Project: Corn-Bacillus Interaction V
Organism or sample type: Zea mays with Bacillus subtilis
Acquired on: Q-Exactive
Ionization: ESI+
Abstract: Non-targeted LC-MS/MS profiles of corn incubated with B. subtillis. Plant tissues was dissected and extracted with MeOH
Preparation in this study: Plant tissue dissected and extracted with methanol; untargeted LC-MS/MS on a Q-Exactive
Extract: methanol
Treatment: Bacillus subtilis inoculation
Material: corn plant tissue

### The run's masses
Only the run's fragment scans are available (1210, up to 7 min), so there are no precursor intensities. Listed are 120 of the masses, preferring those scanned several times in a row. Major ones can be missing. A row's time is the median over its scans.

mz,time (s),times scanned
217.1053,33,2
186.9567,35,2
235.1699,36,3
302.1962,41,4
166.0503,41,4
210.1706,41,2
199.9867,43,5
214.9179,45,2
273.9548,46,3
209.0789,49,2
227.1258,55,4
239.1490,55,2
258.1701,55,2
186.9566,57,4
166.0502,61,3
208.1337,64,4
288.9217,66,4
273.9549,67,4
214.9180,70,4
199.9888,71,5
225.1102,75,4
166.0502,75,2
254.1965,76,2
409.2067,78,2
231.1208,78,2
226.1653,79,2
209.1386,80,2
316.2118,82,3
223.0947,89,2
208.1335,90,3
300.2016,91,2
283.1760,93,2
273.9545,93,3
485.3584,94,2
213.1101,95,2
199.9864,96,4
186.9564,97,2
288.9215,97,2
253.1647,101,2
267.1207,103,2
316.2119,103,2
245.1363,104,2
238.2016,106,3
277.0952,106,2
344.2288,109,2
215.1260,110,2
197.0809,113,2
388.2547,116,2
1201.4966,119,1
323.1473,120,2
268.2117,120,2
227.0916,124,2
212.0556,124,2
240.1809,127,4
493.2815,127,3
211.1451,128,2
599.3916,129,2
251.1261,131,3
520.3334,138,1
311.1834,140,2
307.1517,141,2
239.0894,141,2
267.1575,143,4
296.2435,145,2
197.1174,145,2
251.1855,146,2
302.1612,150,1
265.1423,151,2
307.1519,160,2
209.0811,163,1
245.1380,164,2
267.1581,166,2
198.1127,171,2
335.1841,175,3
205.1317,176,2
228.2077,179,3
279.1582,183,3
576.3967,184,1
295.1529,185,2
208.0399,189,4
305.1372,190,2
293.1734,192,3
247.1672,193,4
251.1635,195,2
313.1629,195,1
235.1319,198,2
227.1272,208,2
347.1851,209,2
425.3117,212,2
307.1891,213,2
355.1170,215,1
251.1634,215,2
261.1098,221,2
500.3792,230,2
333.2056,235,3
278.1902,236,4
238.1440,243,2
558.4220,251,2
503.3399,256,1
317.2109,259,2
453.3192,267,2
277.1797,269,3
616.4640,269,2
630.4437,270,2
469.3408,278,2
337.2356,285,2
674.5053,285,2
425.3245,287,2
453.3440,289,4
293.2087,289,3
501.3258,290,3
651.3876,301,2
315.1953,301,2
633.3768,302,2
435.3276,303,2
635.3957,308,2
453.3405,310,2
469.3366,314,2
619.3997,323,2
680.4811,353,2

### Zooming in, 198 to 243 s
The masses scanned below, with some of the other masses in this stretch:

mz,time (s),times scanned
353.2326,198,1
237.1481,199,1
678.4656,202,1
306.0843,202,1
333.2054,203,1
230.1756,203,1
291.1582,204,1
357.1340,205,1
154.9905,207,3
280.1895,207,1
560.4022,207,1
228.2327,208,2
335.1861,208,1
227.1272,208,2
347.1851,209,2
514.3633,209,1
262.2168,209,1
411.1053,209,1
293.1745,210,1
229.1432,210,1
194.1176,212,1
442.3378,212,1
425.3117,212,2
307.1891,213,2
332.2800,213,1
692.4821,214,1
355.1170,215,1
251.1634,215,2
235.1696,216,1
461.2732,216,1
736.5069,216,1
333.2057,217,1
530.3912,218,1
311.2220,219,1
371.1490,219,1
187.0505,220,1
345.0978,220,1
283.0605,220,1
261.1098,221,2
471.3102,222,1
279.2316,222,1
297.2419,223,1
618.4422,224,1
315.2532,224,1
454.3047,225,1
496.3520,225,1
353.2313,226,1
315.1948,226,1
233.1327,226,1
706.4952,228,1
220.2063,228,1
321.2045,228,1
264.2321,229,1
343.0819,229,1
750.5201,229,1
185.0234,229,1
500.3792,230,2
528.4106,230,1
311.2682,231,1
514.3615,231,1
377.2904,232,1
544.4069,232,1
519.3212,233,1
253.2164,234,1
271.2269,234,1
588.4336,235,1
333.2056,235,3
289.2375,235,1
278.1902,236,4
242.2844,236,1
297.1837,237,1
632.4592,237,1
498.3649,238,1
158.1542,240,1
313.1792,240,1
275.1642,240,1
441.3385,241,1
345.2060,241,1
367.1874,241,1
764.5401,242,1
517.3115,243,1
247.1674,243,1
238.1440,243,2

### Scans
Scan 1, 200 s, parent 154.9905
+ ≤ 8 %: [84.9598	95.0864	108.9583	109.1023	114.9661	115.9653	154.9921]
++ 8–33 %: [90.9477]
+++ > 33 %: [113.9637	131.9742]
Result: Likely inorganic or metal-containing ion. (p = 0.80)

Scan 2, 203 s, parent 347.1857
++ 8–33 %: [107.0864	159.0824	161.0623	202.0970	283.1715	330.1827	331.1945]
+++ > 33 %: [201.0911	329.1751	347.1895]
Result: Mass differences fit H2O to 329.1751. Low-mass fragments fit 107.0864 C8H11+. No confident formula. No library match.

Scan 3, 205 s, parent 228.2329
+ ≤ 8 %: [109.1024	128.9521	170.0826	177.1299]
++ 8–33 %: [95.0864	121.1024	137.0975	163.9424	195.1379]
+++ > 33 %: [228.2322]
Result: Tentative composition C14H30NO+. A better scan would help confirm this.

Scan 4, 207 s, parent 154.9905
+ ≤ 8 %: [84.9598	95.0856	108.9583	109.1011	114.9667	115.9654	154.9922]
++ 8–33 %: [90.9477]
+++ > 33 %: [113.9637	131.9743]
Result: Likely inorganic or metal-containing ion. (p = 0.80)

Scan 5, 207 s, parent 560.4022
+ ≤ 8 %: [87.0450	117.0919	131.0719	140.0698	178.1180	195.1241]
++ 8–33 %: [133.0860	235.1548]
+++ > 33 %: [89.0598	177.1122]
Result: Likely formula C26H54O11 ([M+NH4]+, ion C26H58NO11+). (p = 0.79). Likely class: Organooxygen compounds.
Annotated peaks: 87.0450 C4H7O2+ | 89.0598 C4H9O2+ | 133.0860 C6H13O3+ | 177.1122 C8H17O4+ | 235.1548 C11H23O5+
Possible structures for C26H54O11 [M+NH4]+ (probability): 0.12 CC(CO)OCC(C)OCC(C)OCC(C)OCC(C)OCC(C)OCCOCCOCCOCCO (in silico) | 0.04 CC(O)COC(C)COC(C)COC(C)COC(C)COC(C)COCCOCCOCCOCCO (in silico) | 0.84 not listed

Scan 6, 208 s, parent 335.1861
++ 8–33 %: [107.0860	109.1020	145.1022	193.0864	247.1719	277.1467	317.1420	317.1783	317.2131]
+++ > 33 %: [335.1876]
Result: Low-mass fragments fit 109.1020 C8H13+, 107.0860 C8H11+. No confident formula. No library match.

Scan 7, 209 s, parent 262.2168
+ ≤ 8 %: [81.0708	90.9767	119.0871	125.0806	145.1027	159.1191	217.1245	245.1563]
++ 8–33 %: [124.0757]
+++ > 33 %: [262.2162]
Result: Tentative composition C17H28NO+. (p = 0.69).
Annotated peaks: 81.0708 C6H9+ | 124.0757 C7H10NO+ | 262.2162 precursor

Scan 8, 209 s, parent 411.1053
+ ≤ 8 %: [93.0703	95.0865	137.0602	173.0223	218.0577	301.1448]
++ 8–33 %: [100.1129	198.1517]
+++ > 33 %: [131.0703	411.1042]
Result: Tentative composition C20H20NaO8+. (p = 0.64).
Annotated peaks: 93.0703 C7H9+ | 95.0865 C7H11+ | 131.0703 C6H11O3+ | 137.0602 C8H9O2+ | 218.0577 C12H10O4+• | 411.1042 precursor

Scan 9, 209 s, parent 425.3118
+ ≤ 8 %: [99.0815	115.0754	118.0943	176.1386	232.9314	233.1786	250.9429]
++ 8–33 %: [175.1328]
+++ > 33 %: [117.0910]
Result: [M+H]+ of C21H44O8; best candidate, uncertain: PPG (7), CC(O)COC(C)COC(C)COC(C)COC(C)COC(C)COC(C)CO. (p = 0.68). Likely class: Organooxygen compounds.
Annotated peaks: 115.0754 C6H11O2+ | 117.0910 C6H13O2+ | 175.1328 C9H19O3+
Possible structures for C21H44O8 [M+H]+ (probability): 0.68 PPG (7), CC(O)COC(C)COC(C)COC(C)COC(C)COC(C)COC(C)CO | 0.07 CC(O)COCC(C)OCC(C)OCC(C)OCC(C)OCC(C)OCC(C)O | 0.06 OCCCOCCCOCCCOCCCOCCCOCCCOCCCO | 0.19 not listed

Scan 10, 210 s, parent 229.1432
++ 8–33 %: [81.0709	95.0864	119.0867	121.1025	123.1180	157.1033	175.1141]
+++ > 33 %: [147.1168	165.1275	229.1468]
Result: Mass differences fit CH2O2 + H2O to 165.1275. Ranked ion formulas (unconfirmed): C12H21O4+, score 0.81. The first would be C12H20O4 as [M+H]+. Under C12H21O4+: peaks explained: 165.1275 C11H17O+, 147.1168 C11H15+, 95.0864 C7H11+, 81.0709 C6H9+. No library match.

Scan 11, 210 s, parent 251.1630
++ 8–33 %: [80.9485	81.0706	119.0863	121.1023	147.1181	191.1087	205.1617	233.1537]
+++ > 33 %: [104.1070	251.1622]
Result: Low-mass fragments fit 119.0863 C9H11+, 104.1070 C5H14NO+, 81.0706 C6H9+. No confident formula. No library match.

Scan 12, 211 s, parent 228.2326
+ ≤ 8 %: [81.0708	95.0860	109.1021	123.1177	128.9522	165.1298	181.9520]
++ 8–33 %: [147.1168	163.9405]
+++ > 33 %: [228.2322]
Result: Tentative composition C14H30NO+.

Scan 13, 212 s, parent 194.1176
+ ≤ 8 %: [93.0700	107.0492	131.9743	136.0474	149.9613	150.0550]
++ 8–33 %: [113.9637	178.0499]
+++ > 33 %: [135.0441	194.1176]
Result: Likely formula C11H15NO2 ([M+H]+, ion C11H16NO2+). (p = 0.74).
Annotated peaks: 107.0492 C7H7O+ loss of C4H9NO | 135.0441 C8H7O2+ loss of C3H9N | 150.0550 C8H8NO2+ loss of C3H8 | 194.1176 precursor

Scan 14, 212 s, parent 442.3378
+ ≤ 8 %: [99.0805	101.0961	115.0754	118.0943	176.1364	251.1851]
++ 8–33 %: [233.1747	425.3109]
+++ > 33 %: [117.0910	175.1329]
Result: Appears at about the same time as scan 9, and together they fit one molecule, C21H44O8, as [M+H]+ there and [M+NH4]+ here. [M+NH4]+ of C21H44O8, probably PPG (7), CC(O)COC(C)COC(C)COC(C)COC(C)COC(C)COC(C)CO. (p = 0.76). Likely class: Organooxygen compounds.
Annotated peaks: 99.0805 C6H11O+ | 115.0754 C6H11O2+ | 117.0910 C6H13O2+ | 175.1329 C9H19O3+ | 233.1747 C12H25O4+ | 251.1851 C12H27O5+ | 425.3109 C21H45O8+ loss of NH3
Possible structures for C21H44O8 [M+NH4]+ (probability): 0.76 PPG (7), CC(O)COC(C)COC(C)COC(C)COC(C)COC(C)COC(C)CO | 0.04 CC(O)COCC(C)OCC(C)OCC(C)OCC(C)OCC(C)OCC(C)O | 0.20 not listed

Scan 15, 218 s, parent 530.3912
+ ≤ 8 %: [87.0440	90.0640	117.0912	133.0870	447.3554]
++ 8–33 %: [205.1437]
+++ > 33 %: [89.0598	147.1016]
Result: Likely formula C25H52O10 ([M+NH4]+, ion C25H56NO10+). (p = 0.94).
Annotated peaks: 87.0440 C4H7O2+ | 89.0598 C4H9O2+ | 117.0912 C6H13O2+ | 147.1016 C7H15O3+ | 205.1437 C10H21O4+
Possible structures for C25H52O10 [M+NH4]+ (probability): 0.08 CC(CO)OCC(C)OCC(C)OCC(C)OCC(C)OCC(C)OCC(C)OCCOCCO (in silico) | 0.03 COCC(O)COC(C)COC(C)COC(C)COC(C)COC(C)COC(C)COC(C)CO | 0.89 not listed

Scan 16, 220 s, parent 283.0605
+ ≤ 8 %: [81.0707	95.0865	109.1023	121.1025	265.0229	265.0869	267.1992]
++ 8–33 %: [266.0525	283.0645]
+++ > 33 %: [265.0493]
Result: Likely formula C16H10O5 ([M+H]+, ion C16H11O5+). (p = 0.81).
Annotated peaks: 265.0493 C16H9O4+ loss of H2O

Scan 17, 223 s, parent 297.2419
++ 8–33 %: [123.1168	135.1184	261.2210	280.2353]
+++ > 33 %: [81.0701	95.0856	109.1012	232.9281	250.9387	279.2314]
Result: Ion formula C18H33O3+; adduct and structure open. (p = 1.00).
Annotated peaks: 81.0701 C6H9+ | 95.0856 C7H11+ | 109.1012 C8H13+ | 123.1168 C9H15+ | 261.2210 C18H29O+ loss of 2 H2O | 279.2314 C18H31O2+ loss of H2O

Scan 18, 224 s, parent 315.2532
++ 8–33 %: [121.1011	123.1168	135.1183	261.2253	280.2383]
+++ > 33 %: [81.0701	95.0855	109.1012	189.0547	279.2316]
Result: Ion formula C18H35O4+; adduct and structure open. (p = 1.00).
Annotated peaks: 81.0701 C6H9+ | 95.0855 C7H11+ | 109.1012 C8H13+ | 121.1011 C9H13+ | 123.1168 C9H15+ | 279.2316 C18H31O2+ loss of 2 H2O

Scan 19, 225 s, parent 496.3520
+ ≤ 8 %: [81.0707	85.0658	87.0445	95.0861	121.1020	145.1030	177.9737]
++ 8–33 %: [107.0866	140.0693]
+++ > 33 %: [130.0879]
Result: Low-mass fragments fit 121.1020 C9H13+, 95.0861 C7H11+, 87.0445 C4H7O2+, 81.0707 C6H9+. No confident formula. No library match.

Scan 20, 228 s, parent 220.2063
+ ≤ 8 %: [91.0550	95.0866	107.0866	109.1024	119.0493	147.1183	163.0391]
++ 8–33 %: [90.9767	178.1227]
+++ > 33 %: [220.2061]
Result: Tentative composition C15H26N+.

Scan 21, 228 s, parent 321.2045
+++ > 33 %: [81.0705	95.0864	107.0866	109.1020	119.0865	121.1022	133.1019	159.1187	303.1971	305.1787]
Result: Low-mass fragments fit 109.1020 C8H13+, 95.0864 C7H11+, 81.0705 C6H9+. No confident formula. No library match.

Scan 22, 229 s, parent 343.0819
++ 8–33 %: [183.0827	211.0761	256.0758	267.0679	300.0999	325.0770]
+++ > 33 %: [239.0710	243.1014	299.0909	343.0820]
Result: Tentative composition C18H15O7+. (p = 0.77).
Annotated peaks: 211.0761 C14H11O2+ | 239.0710 C15H11O3+ | 243.1014 C15H15O3+ loss of C3O4 | 299.0909 C17H15O5+ loss of CO2 | 343.0820 precursor

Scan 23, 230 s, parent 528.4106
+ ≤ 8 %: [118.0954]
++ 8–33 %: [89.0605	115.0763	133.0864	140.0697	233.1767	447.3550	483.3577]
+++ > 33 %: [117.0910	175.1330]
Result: Likely formula C26H54O9 ([M+NH4]+, ion C26H58NO9+). (p = 0.93). Likely class: Organooxygen compounds.
Annotated peaks: 89.0605 C4H9O2+ | 115.0763 C6H11O2+ | 117.0910 C6H13O2+ | 133.0864 C6H13O3+ | 175.1330 C9H19O3+ | 233.1767 C15H23NO+•
Possible structures for C26H54O9 [M+NH4]+ (probability): 0.24 CCOC(C)COC(C)COC(C)COC(C)COC(C)COC(C)COC(C)COC(C)CO | 0.17 CCOCC(C)OCC(C)OCC(C)OCC(C)OCC(C)OCC(C)OCC(C)OCC(C)O | 0.59 not listed

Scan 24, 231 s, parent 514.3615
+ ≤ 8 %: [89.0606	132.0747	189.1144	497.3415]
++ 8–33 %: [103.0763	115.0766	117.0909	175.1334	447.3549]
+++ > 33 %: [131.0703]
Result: Likely formula C24H48O10 ([M+NH4]+, ion C24H52NO10+). (p = 0.93). Likely class: Organooxygen compounds.
Annotated peaks: 89.0606 C4H9O2+ | 103.0763 C5H11O2+ | 117.0909 C6H13O2+ | 131.0703 C6H11O3+ | 175.1334 C9H19O3+
Possible structures for C24H48O10 [M+NH4]+ (probability): 0.13 CC(O)COC(C)COC(C)COC(C)COC(C)COC(C)COC(C)COC(C)C(=O)O (in silico) | 0.10 CC(O)COC(C)COC(C)COC(C)COC(C)COC(C)COC(C)COCCC(=O)O | 0.04 CC(O)COC(C)COC(C)COC(C)C(=O)OC(C)COC(C)COC(C)COC(C)CO | 0.73 not listed

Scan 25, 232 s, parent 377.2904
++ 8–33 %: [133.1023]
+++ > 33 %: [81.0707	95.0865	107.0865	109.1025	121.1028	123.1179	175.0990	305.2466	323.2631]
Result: Low-mass fragments fit 95.0865 C7H11+, 81.0707 C6H9+. No confident formula. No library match.

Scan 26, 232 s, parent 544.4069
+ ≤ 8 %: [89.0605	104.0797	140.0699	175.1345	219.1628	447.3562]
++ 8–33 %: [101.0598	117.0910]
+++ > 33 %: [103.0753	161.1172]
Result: Likely formula C26H54O10 ([M+NH4]+, ion C26H58NO10+). (p = 0.97).
Annotated peaks: 101.0598 C5H9O2+ | 103.0753 C5H11O2+ | 117.0910 C6H13O2+ | 161.1172 C8H17O3+
Possible structures for C26H54O10 [M+NH4]+ (probability): 0.13 CC(O)COC(C)COC(C)COC(C)COC(C)COC(C)COC(C)COC(C)COCCO (in silico) | 0.08 CC(CO)OCC(C)OCC(C)OCC(C)OCC(C)OCC(C)OCC(C)OCC(C)OCCO (in silico) | 0.79 not listed

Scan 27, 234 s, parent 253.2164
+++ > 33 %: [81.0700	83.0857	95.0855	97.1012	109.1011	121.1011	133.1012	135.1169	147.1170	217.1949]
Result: Ion formula C16H29O2+; adduct and structure open. (p = 1.00).
Annotated peaks: 81.0700 C6H9+ | 83.0857 C6H11+ | 95.0855 C7H11+ | 97.1012 C7H13+ | 109.1011 C8H13+ | 121.1011 C9H13+ | 133.1012 C10H13+ | 135.1169 C10H15+ | 217.1949 C16H25+ loss of 2 H2O

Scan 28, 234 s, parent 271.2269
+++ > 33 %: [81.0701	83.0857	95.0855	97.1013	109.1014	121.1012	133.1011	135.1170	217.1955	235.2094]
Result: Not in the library, but it fragments like 12-Hydroxy lauric acid (O=C(O)CCCCCCCCCCCO) offset by +54.0470 = +C4H6. Formula C16H30O3, [M+H]+. The scaffold is a hypothesis.
Annotated peaks: 81.0701 C6H9+ | 83.0857 C6H11+ | 95.0855 C7H11+ | 97.1013 C7H13+ | 109.1014 C8H13+ | 121.1012 C9H13+ | 133.1011 C10H13+ | 135.1170 C10H15+ | 217.1955 C16H25+ loss of 3 H2O

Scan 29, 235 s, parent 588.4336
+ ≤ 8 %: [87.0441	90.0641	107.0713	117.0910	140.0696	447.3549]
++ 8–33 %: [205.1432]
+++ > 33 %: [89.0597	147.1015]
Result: Likely formula C28H58O11 ([M+NH4]+, ion C28H62NO11+). (p = 0.96). Likely class: Organooxygen compounds.
Annotated peaks: 87.0441 C4H7O2+ | 89.0597 C4H9O2+ | 117.0910 C6H13O2+ | 147.1015 C7H15O3+ | 205.1432 C10H21O4+
Possible structures for C28H58O11 [M+NH4]+ (probability): 0.19 CC(CO)OCC(C)OCC(C)OCC(C)OCC(C)OCC(C)OCC(C)OCC(C)OCCOCCO (in silico) | 0.03 CC(O)COC(C)COC(C)COC(C)COC(C)COC(C)COC(C)COC(C)COCCOCCO (in silico) | 0.78 not listed

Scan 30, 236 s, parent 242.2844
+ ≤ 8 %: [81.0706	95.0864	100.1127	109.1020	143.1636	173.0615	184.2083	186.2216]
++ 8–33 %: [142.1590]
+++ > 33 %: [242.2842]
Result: Ion formula C16H36N+; adduct and structure open. (p = 1.00). Likely class: Organonitrogen compounds.
Annotated peaks: 100.1127 C6H14N+ | 142.1590 C9H20N+ | 186.2216 C12H28N+ loss of C4H8 | 242.2842 precursor

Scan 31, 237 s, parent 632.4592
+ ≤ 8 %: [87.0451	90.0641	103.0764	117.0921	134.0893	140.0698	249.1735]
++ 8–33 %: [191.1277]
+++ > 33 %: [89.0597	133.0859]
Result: Likely formula C30H62O12 ([M+NH4]+, ion C30H66NO12+). (p = 0.90).
Annotated peaks: 89.0597 C4H9O2+ | 133.0859 C6H13O3+ | 191.1277 C9H19O4+
Possible structures for C30H62O12 [M+NH4]+ (probability): 0.10 CC(CO)OCC(C)OCC(C)OCC(C)OCC(C)OCC(C)OCC(C)OCC(C)OCCOCCOCCO (in silico) | 0.90 not listed

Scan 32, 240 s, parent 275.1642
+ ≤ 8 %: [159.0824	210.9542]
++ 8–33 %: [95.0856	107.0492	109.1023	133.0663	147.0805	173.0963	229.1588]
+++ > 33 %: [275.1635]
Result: Likely formula C17H22O3 ([M+H]+, ion C17H23O3+). (p = 0.96).
Annotated peaks: 95.0856 C7H11+ | 107.0492 C7H7O+ | 147.0805 C10H11O+ | 173.0963 C12H13O+ | 229.1588 C16H21O+ loss of CH2O2 | 275.1635 precursor
Possible structures for C17H22O3 [M+H]+ (probability): 0.48 Podocarpic acid, CC1(C(=O)O)CCCC2(C)c3cc(O)ccc3CCC12 | 0.03 CC1(C(=O)O)CCCC2(C)C3C=CC(=O)C=C3CCC12 (in silico) | 0.49 not listed

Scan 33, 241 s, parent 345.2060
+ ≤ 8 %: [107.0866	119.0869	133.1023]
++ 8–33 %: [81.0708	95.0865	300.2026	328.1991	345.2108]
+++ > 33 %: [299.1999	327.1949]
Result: Ion formula C21H29O4+; adduct and structure open. (p = 1.00).
Annotated peaks: 81.0708 C6H9+ | 95.0865 C7H11+ | 299.1999 C20H27O2+ loss of CH2O2 | 327.1949 C21H27O3+ loss of H2O
Possible structures (probability): 0.25 11-Nor-9-carboxy-.DELTA.9-THC, CCCCCc1cc(O)c2c(c1)OC(C)(C)C1CCC(C(=O)O)=CC21 as [M+H]+ | 0.06 CC1=C2C(O)C(=O)OC3CC4C(C)(C)C(=O)C=CC4(C)C(CC1)C23C as [M+H]+ | 0.03 CC12CCC(=O)CC1CCC1C2C2CC3(C(O)O2)C(C(=O)CO)CCC13 as [M+H-H2O]+ | 0.66 not listed

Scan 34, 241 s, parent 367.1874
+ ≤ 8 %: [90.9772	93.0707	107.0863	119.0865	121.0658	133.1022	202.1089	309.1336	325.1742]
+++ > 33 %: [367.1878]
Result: Ion formula C21H28NaO4+; adduct and structure open. Another ion of the same compound would help confirm this.

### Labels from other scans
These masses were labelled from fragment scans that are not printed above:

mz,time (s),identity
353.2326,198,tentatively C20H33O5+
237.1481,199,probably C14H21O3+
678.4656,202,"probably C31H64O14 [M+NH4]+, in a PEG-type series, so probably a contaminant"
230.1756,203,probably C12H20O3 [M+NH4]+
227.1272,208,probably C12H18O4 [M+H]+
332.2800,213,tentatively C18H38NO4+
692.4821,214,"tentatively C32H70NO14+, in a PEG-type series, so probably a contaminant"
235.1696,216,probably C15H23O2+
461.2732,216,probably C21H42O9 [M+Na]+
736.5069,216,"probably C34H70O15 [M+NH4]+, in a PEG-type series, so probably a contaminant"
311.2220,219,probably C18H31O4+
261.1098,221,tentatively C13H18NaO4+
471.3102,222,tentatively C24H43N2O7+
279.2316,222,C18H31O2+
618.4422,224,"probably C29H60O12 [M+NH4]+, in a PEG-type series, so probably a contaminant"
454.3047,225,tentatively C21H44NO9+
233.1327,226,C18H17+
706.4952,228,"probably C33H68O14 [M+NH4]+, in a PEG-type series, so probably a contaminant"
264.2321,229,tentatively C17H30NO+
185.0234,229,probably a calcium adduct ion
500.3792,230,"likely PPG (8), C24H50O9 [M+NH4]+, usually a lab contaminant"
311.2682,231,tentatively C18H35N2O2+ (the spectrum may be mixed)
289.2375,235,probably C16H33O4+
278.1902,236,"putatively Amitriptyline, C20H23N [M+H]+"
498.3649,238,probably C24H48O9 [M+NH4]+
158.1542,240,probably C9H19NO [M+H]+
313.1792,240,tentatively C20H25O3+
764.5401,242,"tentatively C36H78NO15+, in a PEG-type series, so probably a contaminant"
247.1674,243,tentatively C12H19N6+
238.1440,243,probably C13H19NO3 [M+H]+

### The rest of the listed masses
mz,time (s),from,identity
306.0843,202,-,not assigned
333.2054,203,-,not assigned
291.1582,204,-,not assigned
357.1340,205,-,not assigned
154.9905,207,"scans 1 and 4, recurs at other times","probably an inorganic or metal-containing ion (perhaps background, or a peak's tail)"
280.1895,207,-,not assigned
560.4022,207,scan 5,"probably C26H54O11 [M+NH4]+, in a PEG-type series, so probably a contaminant"
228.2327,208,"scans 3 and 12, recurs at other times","tentatively C14H30NO+ (perhaps background, or a peak's tail)"
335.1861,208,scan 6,not assigned
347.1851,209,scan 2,not assigned
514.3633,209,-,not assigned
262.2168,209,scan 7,tentatively C17H28NO+
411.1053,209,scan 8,tentatively C20H20NaO8+
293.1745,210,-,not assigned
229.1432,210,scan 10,not assigned
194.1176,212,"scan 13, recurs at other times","probably C11H15NO2 [M+H]+ (perhaps background, or a peak's tail)"
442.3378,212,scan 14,"likely PPG (7), C21H44O8 [M+NH4]+, usually a lab contaminant"
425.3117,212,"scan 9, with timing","probably [M+H]+ of the molecule that gives 442.3378 (likely PPG (7)), usually a lab contaminant"
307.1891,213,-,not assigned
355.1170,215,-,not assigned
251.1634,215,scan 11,not assigned
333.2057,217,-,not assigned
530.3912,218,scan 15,"probably C25H52O10 [M+NH4]+, in a PEG-type series, so probably a contaminant"
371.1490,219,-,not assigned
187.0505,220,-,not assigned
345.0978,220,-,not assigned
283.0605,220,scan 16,probably C16H10O5 [M+H]+
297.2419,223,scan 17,C18H33O3+
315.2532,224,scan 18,C18H35O4+
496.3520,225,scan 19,not assigned
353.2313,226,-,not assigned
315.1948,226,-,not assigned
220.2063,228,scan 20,tentatively C15H26N+
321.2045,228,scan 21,not assigned
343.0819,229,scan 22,tentatively C18H15O7+
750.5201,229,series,"probably a PEG-type polymer or detergent, one of a series 44.026 Da apart in neutral mass"
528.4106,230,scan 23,probably C26H54O9 [M+NH4]+
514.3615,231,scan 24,probably C24H48O10 [M+NH4]+
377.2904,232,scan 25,not assigned
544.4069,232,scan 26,"probably C26H54O10 [M+NH4]+, in a PEG-type series, so probably a contaminant"
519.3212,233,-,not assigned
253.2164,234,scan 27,C16H29O2+
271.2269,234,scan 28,probably C16H30O3 [M+H]+
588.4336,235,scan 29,"probably C28H58O11 [M+NH4]+, in a PEG-type series, so probably a contaminant"
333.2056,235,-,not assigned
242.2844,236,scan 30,C16H36N+
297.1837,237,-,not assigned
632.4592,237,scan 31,"probably C30H62O12 [M+NH4]+, in a PEG-type series, so probably a contaminant"
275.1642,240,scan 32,probably C17H22O3 [M+H]+
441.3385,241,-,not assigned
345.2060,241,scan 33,C21H29O4+
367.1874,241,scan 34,probably C21H28NaO4+
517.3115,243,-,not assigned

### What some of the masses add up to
- At 212 s, 2 masses probably come from one molecule, likely PPG (7) (C21H44O8), usually a lab contaminant: 442.3378 [M+NH4]+ and 425.3117 [M+H]+.